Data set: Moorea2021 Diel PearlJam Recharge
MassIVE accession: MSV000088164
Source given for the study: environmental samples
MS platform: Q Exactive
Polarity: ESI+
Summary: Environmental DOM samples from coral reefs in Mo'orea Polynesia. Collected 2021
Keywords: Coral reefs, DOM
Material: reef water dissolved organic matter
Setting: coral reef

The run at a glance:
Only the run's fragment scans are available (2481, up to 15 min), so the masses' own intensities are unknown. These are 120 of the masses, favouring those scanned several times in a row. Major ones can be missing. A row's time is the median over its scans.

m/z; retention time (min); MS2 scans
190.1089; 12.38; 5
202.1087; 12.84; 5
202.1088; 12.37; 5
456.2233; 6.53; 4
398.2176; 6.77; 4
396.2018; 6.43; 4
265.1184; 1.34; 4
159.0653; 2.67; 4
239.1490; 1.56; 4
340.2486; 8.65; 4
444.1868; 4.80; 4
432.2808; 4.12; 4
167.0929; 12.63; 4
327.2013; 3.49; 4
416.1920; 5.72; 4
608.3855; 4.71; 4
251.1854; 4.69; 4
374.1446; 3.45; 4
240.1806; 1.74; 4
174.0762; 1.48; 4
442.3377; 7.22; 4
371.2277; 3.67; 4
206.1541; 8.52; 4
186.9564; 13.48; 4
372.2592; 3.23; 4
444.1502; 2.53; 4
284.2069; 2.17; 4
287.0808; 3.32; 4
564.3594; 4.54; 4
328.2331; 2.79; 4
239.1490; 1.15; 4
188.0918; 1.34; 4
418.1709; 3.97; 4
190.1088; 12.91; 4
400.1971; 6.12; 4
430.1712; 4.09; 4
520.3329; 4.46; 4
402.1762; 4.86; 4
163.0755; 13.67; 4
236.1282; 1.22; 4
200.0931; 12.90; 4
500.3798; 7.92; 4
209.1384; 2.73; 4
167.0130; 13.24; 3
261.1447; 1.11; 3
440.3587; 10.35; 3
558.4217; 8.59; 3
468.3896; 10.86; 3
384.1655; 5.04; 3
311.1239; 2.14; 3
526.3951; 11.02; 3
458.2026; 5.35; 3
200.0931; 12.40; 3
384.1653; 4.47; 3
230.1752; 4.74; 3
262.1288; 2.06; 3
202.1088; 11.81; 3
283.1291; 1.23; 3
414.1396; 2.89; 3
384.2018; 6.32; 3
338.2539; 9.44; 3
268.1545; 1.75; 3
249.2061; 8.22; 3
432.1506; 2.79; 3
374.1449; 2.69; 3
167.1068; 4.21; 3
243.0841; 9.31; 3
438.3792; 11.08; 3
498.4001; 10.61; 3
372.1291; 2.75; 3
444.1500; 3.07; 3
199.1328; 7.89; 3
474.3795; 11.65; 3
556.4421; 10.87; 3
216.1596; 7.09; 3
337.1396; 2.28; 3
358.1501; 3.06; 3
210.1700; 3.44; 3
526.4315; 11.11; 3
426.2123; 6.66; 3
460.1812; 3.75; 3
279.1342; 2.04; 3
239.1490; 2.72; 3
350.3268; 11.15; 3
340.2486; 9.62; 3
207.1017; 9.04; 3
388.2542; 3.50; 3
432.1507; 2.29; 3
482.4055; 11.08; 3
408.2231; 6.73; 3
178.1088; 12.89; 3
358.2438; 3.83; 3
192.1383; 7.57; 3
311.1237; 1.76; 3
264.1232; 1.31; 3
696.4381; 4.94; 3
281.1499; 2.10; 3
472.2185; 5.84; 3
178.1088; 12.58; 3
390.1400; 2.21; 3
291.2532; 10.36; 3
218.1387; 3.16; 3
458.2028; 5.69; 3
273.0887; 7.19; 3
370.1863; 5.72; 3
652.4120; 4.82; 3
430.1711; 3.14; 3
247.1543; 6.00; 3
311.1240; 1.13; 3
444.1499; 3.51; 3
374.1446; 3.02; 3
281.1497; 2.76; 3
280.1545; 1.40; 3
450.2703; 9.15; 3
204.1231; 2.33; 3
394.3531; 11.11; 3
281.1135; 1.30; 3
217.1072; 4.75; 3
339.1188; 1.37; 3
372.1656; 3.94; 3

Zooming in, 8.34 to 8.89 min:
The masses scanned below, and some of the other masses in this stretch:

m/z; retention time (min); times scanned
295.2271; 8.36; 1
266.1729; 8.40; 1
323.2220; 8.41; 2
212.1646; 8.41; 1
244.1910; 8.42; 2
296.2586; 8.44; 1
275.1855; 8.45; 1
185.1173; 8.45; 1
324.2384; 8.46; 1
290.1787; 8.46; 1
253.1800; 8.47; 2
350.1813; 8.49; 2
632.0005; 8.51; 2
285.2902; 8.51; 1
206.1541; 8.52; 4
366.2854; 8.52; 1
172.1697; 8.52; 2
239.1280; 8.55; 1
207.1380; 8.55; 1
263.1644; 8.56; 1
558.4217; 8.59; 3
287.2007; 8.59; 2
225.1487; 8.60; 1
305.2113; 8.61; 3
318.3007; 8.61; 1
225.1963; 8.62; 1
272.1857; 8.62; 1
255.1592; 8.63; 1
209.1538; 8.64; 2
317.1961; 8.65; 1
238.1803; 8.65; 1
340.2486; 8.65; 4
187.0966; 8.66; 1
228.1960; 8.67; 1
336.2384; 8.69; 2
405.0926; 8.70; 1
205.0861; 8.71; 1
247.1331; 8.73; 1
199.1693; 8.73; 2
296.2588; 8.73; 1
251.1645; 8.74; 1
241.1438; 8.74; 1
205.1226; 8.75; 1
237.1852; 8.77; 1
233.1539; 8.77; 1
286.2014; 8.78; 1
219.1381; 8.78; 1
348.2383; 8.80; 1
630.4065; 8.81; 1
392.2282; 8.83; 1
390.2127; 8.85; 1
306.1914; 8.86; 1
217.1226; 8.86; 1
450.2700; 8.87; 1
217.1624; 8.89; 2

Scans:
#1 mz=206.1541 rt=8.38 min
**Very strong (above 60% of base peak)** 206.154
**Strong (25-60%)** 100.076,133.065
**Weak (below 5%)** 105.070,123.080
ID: C13H20NO+; most likely C13H19NO as [M+H]+. No structure assigned. Confidence 0.99. Likely class: Benzene and substituted derivatives.
Peak formulas, by exact mass:
  100.076: C5H10NO+ (loss of C8H10)
  105.070: C8H9+ (loss of C5H11NO)
  133.065: C9H9O+ (loss of C4H11N)
  206.154: C13H20NO+ precursor

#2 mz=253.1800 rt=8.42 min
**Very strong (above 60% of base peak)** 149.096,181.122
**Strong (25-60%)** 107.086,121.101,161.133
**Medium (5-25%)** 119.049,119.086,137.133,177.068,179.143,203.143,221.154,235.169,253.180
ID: C15H25O3+; most likely C15H24O3 as [M+H]+. No structure assigned. Confidence 0.85.
Peak formulas, by exact mass:
  107.086: C8H11+ (loss of C7H14O3)
  119.049: C8H7O+
  119.086: C9H11+ (loss of C6H14O3)
  121.101: C9H13+ (loss of C6H12O3)
  137.133: C10H17+ (loss of C5H8O3)
  149.096: C10H13O+ (loss of C5H12O2)
  161.133: C12H17+ (loss of C3H8O3)
  179.143: C12H19O+ (loss of C3H6O2)
  181.122: C11H17O2+ (loss of C4H8O)
  203.143: C14H19O+
  221.154: C14H21O2+ (loss of CH4O)
  235.169: C15H23O2+ (loss of H2O)
  253.180: C15H25O3+ precursor

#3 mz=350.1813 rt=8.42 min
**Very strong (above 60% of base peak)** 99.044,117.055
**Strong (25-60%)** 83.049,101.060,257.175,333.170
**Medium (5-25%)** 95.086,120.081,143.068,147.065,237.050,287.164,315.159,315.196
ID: Tentative composition C15H28NO8+. Confidence 0.88.
Peak formulas, by exact mass:
  83.049: C5H7O+
  95.086: C7H11+
  99.044: C5H7O2+
  101.060: C5H9O2+
  117.055: C5H9O3+
  147.065: C6H11O4+
  257.175: C14H25O4+ (loss of CH3NO4)

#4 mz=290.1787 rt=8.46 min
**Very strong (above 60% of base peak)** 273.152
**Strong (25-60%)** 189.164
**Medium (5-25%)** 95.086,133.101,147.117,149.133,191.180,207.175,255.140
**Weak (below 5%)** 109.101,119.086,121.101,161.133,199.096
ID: C14H28NO3S+; most likely C14H24O3S as [M+NH4]+. No structure assigned. Confidence 0.96.
Peak formulas, by exact mass:
  95.086: C7H11+ (loss of C7H17NO3S)
  119.086: C9H11+
  133.101: C10H13+
  147.117: C11H15+
  149.133: C11H17+
  161.133: C12H17+
  189.164: C14H21+
  191.180: C14H23+
  207.175: C14H23O+
  273.152: C14H25O3S+ (loss of NH3)

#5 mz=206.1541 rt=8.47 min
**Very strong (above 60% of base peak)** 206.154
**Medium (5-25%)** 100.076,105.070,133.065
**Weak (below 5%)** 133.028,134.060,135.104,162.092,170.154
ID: C13H20NO+; most likely C13H19NO as [M+H]+. No structure assigned. Confidence 0.97.
Peak formulas, by exact mass:
  100.076: C5H10NO+ (loss of C8H10)
  105.070: C8H9+ (loss of C5H11NO)
  133.065: C9H9O+ (loss of C4H11N)
  206.154: C13H20NO+ precursor

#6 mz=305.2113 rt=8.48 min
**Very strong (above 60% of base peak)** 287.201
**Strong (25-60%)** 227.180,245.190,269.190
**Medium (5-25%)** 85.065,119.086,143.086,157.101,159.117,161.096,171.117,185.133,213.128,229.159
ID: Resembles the [M+H-H2O]+ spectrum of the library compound (CC(CCC(=O)O)C1CCC2C3CC(=O)C4CC(O)CCC4(C)C3CCC12C, m/z 373.2737); the precursor differs by -C5H8. That gives C19H29O3+. Treat the relationship as a lead only.
Peak formulas, by exact mass:
  119.086: C9H11+ (loss of C10H18O3)
  143.086: C11H11+ (loss of C8H18O3)
  157.101: C12H13+ (loss of C7H16O3)
  159.117: C12H15+ (loss of C7H14O3)
  161.096: C11H13O+ (loss of C8H16O2)
  171.117: C13H15+ (loss of C6H14O3)
  185.133: C14H17+ (loss of C5H12O3)
  227.180: C17H23+ (loss of C2H6O3)
  229.159: C16H21O+ (loss of C3H8O2)
  269.190: C19H25O+ (loss of 2 H2O)
  287.201: C19H27O2+ (loss of H2O)

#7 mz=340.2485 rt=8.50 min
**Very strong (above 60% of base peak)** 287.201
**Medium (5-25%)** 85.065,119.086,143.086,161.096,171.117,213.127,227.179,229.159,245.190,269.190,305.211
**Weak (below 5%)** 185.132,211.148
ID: Ion formula C19H34NO4+; adduct and structure open. Confidence 1.00.
Peak formulas, by exact mass:
  85.065: C5H9O+
  119.086: C9H11+
  143.086: C11H11+
  161.096: C11H13O+
  171.117: C13H15+
  185.132: C14H17+
  211.148: C16H19+
  227.179: C17H23+
  229.159: C16H21O+
  245.190: C17H25O+
  269.190: C19H25O+
  287.201: C19H27O2+ (loss of 2 H2O + NH3)
  305.211: C19H29O3+ (loss of H2O + NH3)

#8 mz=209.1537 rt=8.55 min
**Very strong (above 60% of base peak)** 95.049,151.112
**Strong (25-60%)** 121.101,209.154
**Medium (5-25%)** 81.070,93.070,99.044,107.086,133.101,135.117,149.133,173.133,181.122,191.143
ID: Ion formula C13H21O2+; adduct and structure open. Confidence 1.00.
Peak formulas, by exact mass:
  81.070: C6H9+ (loss of C7H12O2)
  93.070: C7H9+ (loss of C6H12O2)
  95.049: C6H7O+ (loss of C7H14O)
  99.044: C5H7O2+ (loss of C8H14)
  107.086: C8H11+ (loss of C5H10O2)
  121.101: C9H13+ (loss of C4H8O2)
  133.101: C10H13+ (loss of C3H8O2)
  135.117: C10H15+ (loss of C3H6O2)
  149.133: C11H17+ (loss of C2H4O2)
  151.112: C10H15O+ (loss of C3H6O)
  173.133: C13H17+ (loss of 2 H2O)
  181.122: C11H17O2+ (loss of C2H4)
  191.143: C13H19O+ (loss of H2O)
  209.154: C13H21O2+ precursor

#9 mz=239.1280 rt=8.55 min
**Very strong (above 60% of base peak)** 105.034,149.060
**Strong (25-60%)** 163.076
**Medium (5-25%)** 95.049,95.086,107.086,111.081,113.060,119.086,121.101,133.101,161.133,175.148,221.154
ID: C13H19O4+; most likely C13H18O4 as [M+H]+. No structure assigned. Confidence 0.97. Likely class: Benzene and substituted derivatives.
Peak formulas, by exact mass:
  95.049: C6H7O+ (loss of C7H12O3)
  95.086: C7H11+ (loss of C6H8O4)
  105.034: C7H5O+ (loss of C6H14O3)
  107.086: C8H11+ (loss of C5H8O4)
  111.081: C7H11O+ (loss of C6H8O3)
  113.060: C6H9O2+ (loss of C7H10O2)
  119.086: C9H11+ (loss of C4H8O4)
  121.101: C9H13+ (loss of C4H6O4)
  133.101: C10H13+ (loss of C3H6O4)
  149.060: C9H9O2+ (loss of C4H10O2)
  161.133: C12H17+ (loss of CH2O4)
  163.076: C10H11O2+ (loss of C3H8O2)

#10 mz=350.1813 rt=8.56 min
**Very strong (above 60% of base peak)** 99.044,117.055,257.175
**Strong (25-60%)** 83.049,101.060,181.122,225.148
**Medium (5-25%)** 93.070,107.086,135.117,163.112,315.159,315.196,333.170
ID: Ion formula C15H28NO8+; adduct and structure open. Confidence 0.97.
Peak formulas, by exact mass:
  83.049: C5H7O+
  93.070: C7H9+
  99.044: C5H7O2+
  101.060: C5H9O2+
  107.086: C8H11+
  117.055: C5H9O3+
  135.117: C10H15+
  163.112: C11H15O+
  181.122: C11H17O2+ (loss of C4H11NO6)
  225.148: C13H21O3+ (loss of C2H7NO5)
  257.175: C14H25O4+ (loss of CH3NO4)

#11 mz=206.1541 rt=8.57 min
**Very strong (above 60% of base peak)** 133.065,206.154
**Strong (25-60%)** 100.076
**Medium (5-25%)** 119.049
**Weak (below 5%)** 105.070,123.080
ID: C13H20NO+; most likely C13H19NO as [M+H]+. No structure assigned. Confidence 0.99. Likely class: Benzene and substituted derivatives.
Peak formulas, by exact mass:
  100.076: C5H10NO+ (loss of C8H10)
  105.070: C8H9+ (loss of C5H11NO)
  119.049: C8H7O+ (loss of C5H13N)
  133.065: C9H9O+ (loss of C4H11N)
  206.154: C13H20NO+ precursor

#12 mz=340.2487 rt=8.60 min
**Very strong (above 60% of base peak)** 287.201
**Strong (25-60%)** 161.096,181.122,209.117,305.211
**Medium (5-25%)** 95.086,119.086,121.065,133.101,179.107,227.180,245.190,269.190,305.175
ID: C19H34NO4+; most likely C19H30O4 as [M+NH4]+. No structure assigned. Confidence 0.96.
Peak formulas, by exact mass:
  95.086: C7H11+
  119.086: C9H11+
  121.065: C8H9O+
  133.101: C10H13+
  161.096: C11H13O+
  179.107: C11H15O2+ (loss of C8H19NO2)
  181.122: C11H17O2+ (loss of C8H17NO2)
  209.117: C12H17O3+ (loss of C7H17NO)
  227.180: C17H23+
  245.190: C17H25O+
  269.190: C19H25O+
  287.201: C19H27O2+ (loss of 2 H2O + NH3)
  305.211: C19H29O3+ (loss of H2O + NH3)

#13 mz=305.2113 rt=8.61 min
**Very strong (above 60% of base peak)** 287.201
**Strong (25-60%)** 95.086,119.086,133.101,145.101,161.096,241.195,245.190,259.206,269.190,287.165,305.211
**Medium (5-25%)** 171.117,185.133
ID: Comes out with scan 12, and together they fit one molecule, C19H30O4, as [M+NH4]+ there and [M+H-H2O]+ here. So this ion is probably C19H29O3+.
Peak formulas, by exact mass:
  95.086: C7H11+
  119.086: C9H11+ (loss of C10H18O3)
  133.101: C10H13+ (loss of C9H16O3)
  145.101: C11H13+ (loss of C8H16O3)
  161.096: C11H13O+ (loss of C8H16O2)
  171.117: C13H15+ (loss of C6H14O3)
  185.133: C14H17+ (loss of C5H12O3)
  241.195: C18H25+ (loss of CH2O2 + H2O)
  245.190: C17H25O+ (loss of C2H4O2)
  259.206: C18H27O+ (loss of CH2O2)
  269.190: C19H25O+ (loss of 2 H2O)
  287.201: C19H27O2+ (loss of H2O)
  305.211: C19H29O3+ precursor

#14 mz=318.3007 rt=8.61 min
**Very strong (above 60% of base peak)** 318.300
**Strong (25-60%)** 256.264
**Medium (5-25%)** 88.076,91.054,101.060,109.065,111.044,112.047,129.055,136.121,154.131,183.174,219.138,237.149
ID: Ion formula C18H40NO3+; adduct and structure open. Confidence 0.98.
Peak formulas, by exact mass:
  91.054: C7H7+
  101.060: C5H9O2+
  109.065: C7H9O+
  256.264: C16H34NO+ (loss of C2H6O2)
  318.300: C18H40NO3+ precursor

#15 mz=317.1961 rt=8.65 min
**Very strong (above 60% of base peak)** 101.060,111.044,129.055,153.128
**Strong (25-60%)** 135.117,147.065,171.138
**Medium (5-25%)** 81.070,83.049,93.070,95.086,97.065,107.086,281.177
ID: C16H29O6+; most likely C16H28O6 as [M+H]+. No structure assigned. Confidence 0.97.
Peak formulas, by exact mass:
  81.070: C6H9+
  83.049: C5H7O+
  93.070: C7H9+
  95.086: C7H11+
  97.065: C6H9O+
  101.060: C5H9O2+
  107.086: C8H11+
  111.044: C6H7O2+
  129.055: C6H9O3+ (loss of C10H20O3)
  135.117: C10H15+ (loss of C6H14O6)
  147.065: C6H11O4+ (loss of C10H18O2)
  153.128: C10H17O+ (loss of C6H12O5)
  171.138: C10H19O2+ (loss of C6H10O4)

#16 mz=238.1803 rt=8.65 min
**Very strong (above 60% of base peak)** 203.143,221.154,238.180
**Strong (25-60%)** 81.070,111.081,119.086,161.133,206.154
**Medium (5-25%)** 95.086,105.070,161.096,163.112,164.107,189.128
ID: Ion formula C14H24NO2+; adduct and structure open. Confidence 0.98.
Peak formulas, by exact mass:
  81.070: C6H9+ (loss of C8H15NO2)
  95.086: C7H11+ (loss of C7H13NO2)
  105.070: C8H9+ (loss of C6H15NO2)
  111.081: C7H11O+ (loss of C7H13NO)
  119.086: C9H11+ (loss of C5H13NO2)
  161.096: C11H13O+
  161.133: C12H17+ (loss of C2H7NO2)
  163.112: C11H15O+ (loss of C3H9NO)
  164.107: C10H14NO+ (loss of C4H10O)
  189.128: C13H17O+
  203.143: C14H19O+ (loss of H2O + NH3)
  206.154: C13H20NO+ (loss of CH4O)
  221.154: C14H21O2+ (loss of NH3)
  238.180: C14H24NO2+ precursor

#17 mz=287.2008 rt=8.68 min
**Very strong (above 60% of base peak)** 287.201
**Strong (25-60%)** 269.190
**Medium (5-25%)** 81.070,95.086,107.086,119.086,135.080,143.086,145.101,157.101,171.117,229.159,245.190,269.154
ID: Elutes with scan 12, and together they fit one molecule, C19H30O4, as [M+NH4]+ there and [M+H-2H2O]+ here. The ion is then C19H27O2+.
Peak formulas, by exact mass:
  81.070: C6H9+
  95.086: C7H11+ (loss of C12H16O2)
  107.086: C8H11+ (loss of C11H16O2)
  119.086: C9H11+ (loss of C10H16O2)
  135.080: C9H11O+ (loss of C10H16O)
  143.086: C11H11+ (loss of C8H16O2)
  145.101: C11H13+ (loss of C8H14O2)
  157.101: C12H13+ (loss of C7H14O2)
  171.117: C13H15+ (loss of C6H12O2)
  229.159: C16H21O+ (loss of C3H6O)
  245.190: C17H25O+ (loss of C2H2O)
  269.190: C19H25O+ (loss of H2O)
  287.201: C19H27O2+ precursor

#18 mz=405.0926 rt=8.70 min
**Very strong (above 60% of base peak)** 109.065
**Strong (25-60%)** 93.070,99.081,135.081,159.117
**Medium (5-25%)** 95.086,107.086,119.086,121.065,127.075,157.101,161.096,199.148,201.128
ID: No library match. Tentative formulas, best first: C18H17N2O9+, score 0.17; C15H23ClNaO9+, score 0.16. By mass alone: 159.117 C12H15+, 157.101 C12H13+, 135.081 C9H11O+, 127.075 C7H11O2+, 121.065 C8H9O+, 119.086 C9H11+, 109.065 C7H9O+, 107.086 C8H11+, 99.081 C6H11O+, 95.086 C7H11+, 93.070 C7H9+.

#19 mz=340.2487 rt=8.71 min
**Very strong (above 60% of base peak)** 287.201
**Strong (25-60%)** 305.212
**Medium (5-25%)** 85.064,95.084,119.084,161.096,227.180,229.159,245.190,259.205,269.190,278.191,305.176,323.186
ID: C19H34NO4+; most likely C19H30O4 as [M+NH4]+. No structure assigned. Confidence 0.92.
Peak formulas, by exact mass:
  161.096: C11H13O+
  227.180: C17H23+
  229.159: C16H21O+
  245.190: C17H25O+
  259.205: C18H27O+
  269.190: C19H25O+
  287.201: C19H27O2+ (loss of 2 H2O + NH3)
  305.212: C19H29O3+ (loss of H2O + NH3)

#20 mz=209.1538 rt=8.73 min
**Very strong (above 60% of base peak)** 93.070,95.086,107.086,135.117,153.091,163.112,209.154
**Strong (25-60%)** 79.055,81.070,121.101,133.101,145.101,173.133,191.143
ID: Ion formula C13H21O2+; adduct and structure open. Confidence 1.00.
Peak formulas, by exact mass:
  79.055: C6H7+ (loss of C7H14O2)
  81.070: C6H9+ (loss of C7H12O2)
  93.070: C7H9+ (loss of C6H12O2)
  95.086: C7H11+ (loss of C6H10O2)
  107.086: C8H11+ (loss of C5H10O2)
  121.101: C9H13+ (loss of C4H8O2)
  133.101: C10H13+ (loss of C3H8O2)
  135.117: C10H15+ (loss of C3H6O2)
  145.101: C11H13+
  153.091: C9H13O2+ (loss of C4H8)
  163.112: C11H15O+ (loss of C2H6O)
  173.133: C13H17+ (loss of 2 H2O)
  191.143: C13H19O+ (loss of H2O)
  209.154: C13H21O2+ precursor

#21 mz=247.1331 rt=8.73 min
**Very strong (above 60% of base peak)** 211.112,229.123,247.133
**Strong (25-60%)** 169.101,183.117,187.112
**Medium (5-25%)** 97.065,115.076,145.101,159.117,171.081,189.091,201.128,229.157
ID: Ion formula C15H19O3+; adduct and structure open. Confidence 1.00.
Peak formulas, by exact mass:
  97.065: C6H9O+ (loss of C9H10O2)
  115.076: C6H11O2+ (loss of C9H8O)
  145.101: C11H13+ (loss of C4H6O3)
  159.117: C12H15+ (loss of C3H4O3)
  169.101: C13H13+ (loss of C2H6O3)
  171.081: C12H11O+ (loss of C3H8O2)
  183.117: C14H15+ (loss of CH2O2 + H2O)
  187.112: C13H15O+ (loss of C2H4O2)
  189.091: C12H13O2+ (loss of C3H6O)
  201.128: C14H17O+ (loss of CH2O2)
  211.112: C15H15O+ (loss of 2 H2O)
  229.123: C15H17O2+ (loss of H2O)
  247.133: C15H19O3+ precursor

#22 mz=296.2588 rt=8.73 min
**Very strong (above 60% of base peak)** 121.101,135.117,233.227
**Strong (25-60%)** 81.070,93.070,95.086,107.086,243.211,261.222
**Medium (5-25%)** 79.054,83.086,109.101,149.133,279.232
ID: Ion formula C18H34NO2+; adduct and structure open. Confidence 0.98.
Peak formulas, by exact mass:
  79.054: C6H7+
  81.070: C6H9+
  83.086: C6H11+
  93.070: C7H9+
  95.086: C7H11+
  107.086: C8H11+ (loss of C10H23NO2)
  109.101: C8H13+ (loss of C10H21NO2)
  121.101: C9H13+ (loss of C9H21NO2)
  135.117: C10H15+ (loss of C8H19NO2)
  149.133: C11H17+ (loss of C7H17NO2)
  233.227: C17H29+ (loss of CH5NO2)
  243.211: C18H27+ (loss of 2 H2O + NH3)
  261.222: C18H29O+ (loss of H2O + NH3)
  279.232: C18H31O2+ (loss of NH3)

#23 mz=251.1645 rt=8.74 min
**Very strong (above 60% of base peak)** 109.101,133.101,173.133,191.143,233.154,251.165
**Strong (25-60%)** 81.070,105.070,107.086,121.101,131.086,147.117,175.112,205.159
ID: C15H23O3+; most likely C15H22O3 as [M+H]+. No structure assigned. Confidence 0.86.
Peak formulas, by exact mass:
  81.070: C6H9+ (loss of C9H14O3)
  105.070: C8H9+ (loss of C7H14O3)
  107.086: C8H11+ (loss of C7H12O3)
  109.101: C8H13+ (loss of C7H10O3)
  121.101: C9H13+ (loss of C6H10O3)
  131.086: C10H11+ (loss of C5H12O3)
  133.101: C10H13+ (loss of C5H10O3)
  147.117: C11H15+ (loss of C4H8O3)
  173.133: C13H17+ (loss of C2H6O3)
  175.112: C12H15O+ (loss of C3H8O2)
  191.143: C13H19O+ (loss of C2H4O2)
  205.159: C14H21O+ (loss of CH2O2)
  233.154: C15H21O2+ (loss of H2O)
  251.165: C15H23O3+ precursor

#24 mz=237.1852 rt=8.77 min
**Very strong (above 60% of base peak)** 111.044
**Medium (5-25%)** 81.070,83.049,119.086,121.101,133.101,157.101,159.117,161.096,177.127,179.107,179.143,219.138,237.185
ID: Ion formula C15H25O2+; adduct and structure open. Confidence 1.00.
Peak formulas, by exact mass:
  81.070: C6H9+ (loss of C9H16O2)
  83.049: C5H7O+ (loss of C10H18O)
  111.044: C6H7O2+ (loss of C9H18)
  119.086: C9H11+ (loss of C6H14O2)
  121.101: C9H13+ (loss of C6H12O2)
  133.101: C10H13+ (loss of C5H12O2)
  157.101: C12H13+
  159.117: C12H15+
  177.127: C12H17O+ (loss of C3H8O)
  179.107: C11H15O2+ (loss of C4H10)
  179.143: C12H19O+ (loss of C3H6O)
  237.185: C15H25O2+ precursor

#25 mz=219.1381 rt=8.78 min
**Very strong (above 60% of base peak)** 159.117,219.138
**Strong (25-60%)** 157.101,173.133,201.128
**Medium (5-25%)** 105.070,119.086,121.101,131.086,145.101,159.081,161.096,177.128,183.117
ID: Ion formula C14H19O2+; adduct and structure open. Confidence 1.00.
Peak formulas, by exact mass:
  105.070: C8H9+ (loss of C6H10O2)
  119.086: C9H11+ (loss of C5H8O2)
  121.101: C9H13+ (loss of C5H6O2)
  131.086: C10H11+ (loss of C4H8O2)
  145.101: C11H13+ (loss of C3H6O2)
  157.101: C12H13+ (loss of C2H6O2)
  159.081: C11H11O+ (loss of C3H8O)
  159.117: C12H15+ (loss of C2H4O2)
  161.096: C11H13O+ (loss of C3H6O)
  173.133: C13H17+ (loss of CH2O2)
  177.128: C12H17O+ (loss of C2H2O)
  183.117: C14H15+ (loss of 2 H2O)
  201.128: C14H17O+ (loss of H2O)
  219.138: C14H19O2+ precursor

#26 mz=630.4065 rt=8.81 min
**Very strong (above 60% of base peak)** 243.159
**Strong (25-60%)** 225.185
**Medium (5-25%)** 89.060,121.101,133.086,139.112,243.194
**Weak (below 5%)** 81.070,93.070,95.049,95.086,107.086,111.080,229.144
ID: C29H60NO13+; most likely C29H56O13 as [M+NH4]+. No structure assigned. Confidence 0.86.
Peak formulas, by exact mass:
  89.060: C4H9O2+
  121.101: C9H13+
  133.086: C6H13O3+
  139.112: C9H15O+
  225.185: C14H25O2+
  243.159: C13H23O4+

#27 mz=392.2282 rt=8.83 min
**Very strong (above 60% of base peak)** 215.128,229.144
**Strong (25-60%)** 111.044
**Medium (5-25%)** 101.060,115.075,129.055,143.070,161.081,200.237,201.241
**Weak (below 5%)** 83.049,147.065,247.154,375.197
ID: C18H34NO8+; most likely C18H30O8 as [M+NH4]+. No structure assigned. Confidence 1.00. Likely class: Carboxylic acids and derivatives.
Candidates for C18H30O8 [M+NH4]+, with the chance of each:
  CC(C)(COC(=O)CCCCCC(=O)O)COC(=O)CCCCC(=O)O (in silico), p=0.15
  other, p=0.85
Peak formulas, by exact mass:
  83.049: C5H7O+
  101.060: C5H9O2+
  111.044: C6H7O2+
  115.075: C6H11O2+
  129.055: C6H9O3+
  143.070: C7H11O3+
  147.065: C6H11O4+
  161.081: C7H13O4+
  200.237: C13H30N+ (loss of C5H4O8)
  215.128: C11H19O4+ (loss of C7H15NO4)
  229.144: C12H21O4+ (loss of C6H13NO4)
  247.154: C12H23O5+ (loss of C6H11NO3)

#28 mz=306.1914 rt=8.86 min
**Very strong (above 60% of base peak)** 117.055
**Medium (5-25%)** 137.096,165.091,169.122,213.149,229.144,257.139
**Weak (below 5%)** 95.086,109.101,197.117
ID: Ion formula C14H28NO6+; adduct and structure open. Confidence 0.99.
Peak formulas, by exact mass:
  109.101: C8H13+ (loss of C6H15NO6)
  117.055: C5H9O3+ (loss of C9H19NO3)
  137.096: C9H13O+
  165.091: C10H13O2+
  169.122: C10H17O2+ (loss of C4H11NO4)
  213.149: C12H21O3+ (loss of C2H7NO3)
  229.144: C12H21O4+ (loss of C2H7NO2)
  257.139: C13H21O5+

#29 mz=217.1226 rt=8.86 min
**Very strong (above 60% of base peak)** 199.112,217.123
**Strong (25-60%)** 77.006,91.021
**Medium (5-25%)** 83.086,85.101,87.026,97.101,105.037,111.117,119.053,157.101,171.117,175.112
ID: Ion formula C14H17O2+; adduct and structure open. Confidence 0.99.
Peak formulas, by exact mass:
  83.086: C6H11+ (loss of C8H6O2)
  85.101: C6H13+ (loss of C8H4O2)
  97.101: C7H13+ (loss of C7H4O2)
  157.101: C12H13+ (loss of C2H4O2)
  171.117: C13H15+ (loss of CH2O2)
  175.112: C12H15O+ (loss of C2H2O)
  199.112: C14H15O+ (loss of H2O)
  217.123: C14H17O2+ precursor

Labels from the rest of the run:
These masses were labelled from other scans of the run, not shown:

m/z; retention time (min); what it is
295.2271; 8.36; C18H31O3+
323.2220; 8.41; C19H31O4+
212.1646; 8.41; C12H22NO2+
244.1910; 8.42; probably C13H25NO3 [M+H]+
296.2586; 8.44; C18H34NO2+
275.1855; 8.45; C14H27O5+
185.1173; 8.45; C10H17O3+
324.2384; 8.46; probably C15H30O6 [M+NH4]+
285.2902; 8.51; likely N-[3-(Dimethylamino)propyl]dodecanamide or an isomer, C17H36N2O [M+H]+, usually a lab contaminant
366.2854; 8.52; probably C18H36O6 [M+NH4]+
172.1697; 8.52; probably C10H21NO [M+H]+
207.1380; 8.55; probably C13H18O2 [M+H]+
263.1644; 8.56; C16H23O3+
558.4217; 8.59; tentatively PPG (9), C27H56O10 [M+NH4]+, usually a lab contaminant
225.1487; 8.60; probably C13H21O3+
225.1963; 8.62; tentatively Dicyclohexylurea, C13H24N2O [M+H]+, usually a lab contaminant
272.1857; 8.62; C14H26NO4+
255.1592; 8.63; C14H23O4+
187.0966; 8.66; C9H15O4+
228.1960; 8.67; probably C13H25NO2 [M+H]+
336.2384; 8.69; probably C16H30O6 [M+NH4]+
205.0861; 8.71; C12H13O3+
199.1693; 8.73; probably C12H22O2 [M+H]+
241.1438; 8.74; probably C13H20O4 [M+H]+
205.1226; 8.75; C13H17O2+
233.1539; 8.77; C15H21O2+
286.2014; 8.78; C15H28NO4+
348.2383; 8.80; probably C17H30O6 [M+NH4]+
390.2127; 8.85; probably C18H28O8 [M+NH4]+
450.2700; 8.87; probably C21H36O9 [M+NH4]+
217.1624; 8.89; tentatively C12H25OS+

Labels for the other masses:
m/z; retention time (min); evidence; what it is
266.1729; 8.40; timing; probably [M+Na]+ of the molecule that gives 244.1910 (C13H25NO3)
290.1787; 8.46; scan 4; probably C14H24O3S [M+NH4]+
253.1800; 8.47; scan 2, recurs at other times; probably C15H24O3 [M+H]+ (perhaps background, or a peak's tail)
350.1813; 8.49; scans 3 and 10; tentatively C15H28NO8+
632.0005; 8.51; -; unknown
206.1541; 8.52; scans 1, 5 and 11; probably C13H19NO [M+H]+
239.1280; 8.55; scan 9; probably C13H18O4 [M+H]+
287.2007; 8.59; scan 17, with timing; probably [M+H-2H2O]+ of the molecule that gives 340.2486 (C19H30O4)
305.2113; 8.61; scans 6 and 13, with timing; probably [M+H-H2O]+ of the molecule that gives 340.2486 (C19H30O4)
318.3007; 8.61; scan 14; C18H40NO3+
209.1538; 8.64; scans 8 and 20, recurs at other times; C13H21O2+ (perhaps background, or a peak's tail)
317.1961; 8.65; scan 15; probably C16H28O6 [M+H]+
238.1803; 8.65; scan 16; C14H24NO2+
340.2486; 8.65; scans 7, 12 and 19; probably C19H30O4 [M+NH4]+
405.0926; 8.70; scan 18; unknown
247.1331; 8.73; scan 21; C15H19O3+
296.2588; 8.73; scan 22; C18H34NO2+
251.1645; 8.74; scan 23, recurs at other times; probably C15H22O3 [M+H]+ (perhaps background, or a peak's tail)
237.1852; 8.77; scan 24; C15H25O2+
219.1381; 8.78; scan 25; C14H19O2+
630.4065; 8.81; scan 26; probably C29H56O13 [M+NH4]+
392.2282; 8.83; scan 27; probably C18H30O8 [M+NH4]+
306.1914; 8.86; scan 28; C14H28NO6+
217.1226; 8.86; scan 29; C14H17O2+

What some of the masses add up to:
- At 8.42 min, 2 masses probably come from one molecule, C13H25NO3: 244.1910 [M+H]+ and 266.1729 [M+Na]+.
- At 8.65 min, 3 masses probably come from one molecule, C19H30O4: 340.2486 [M+NH4]+, 305.2113 [M+H-H2O]+ and 287.2007 [M+H-2H2O]+.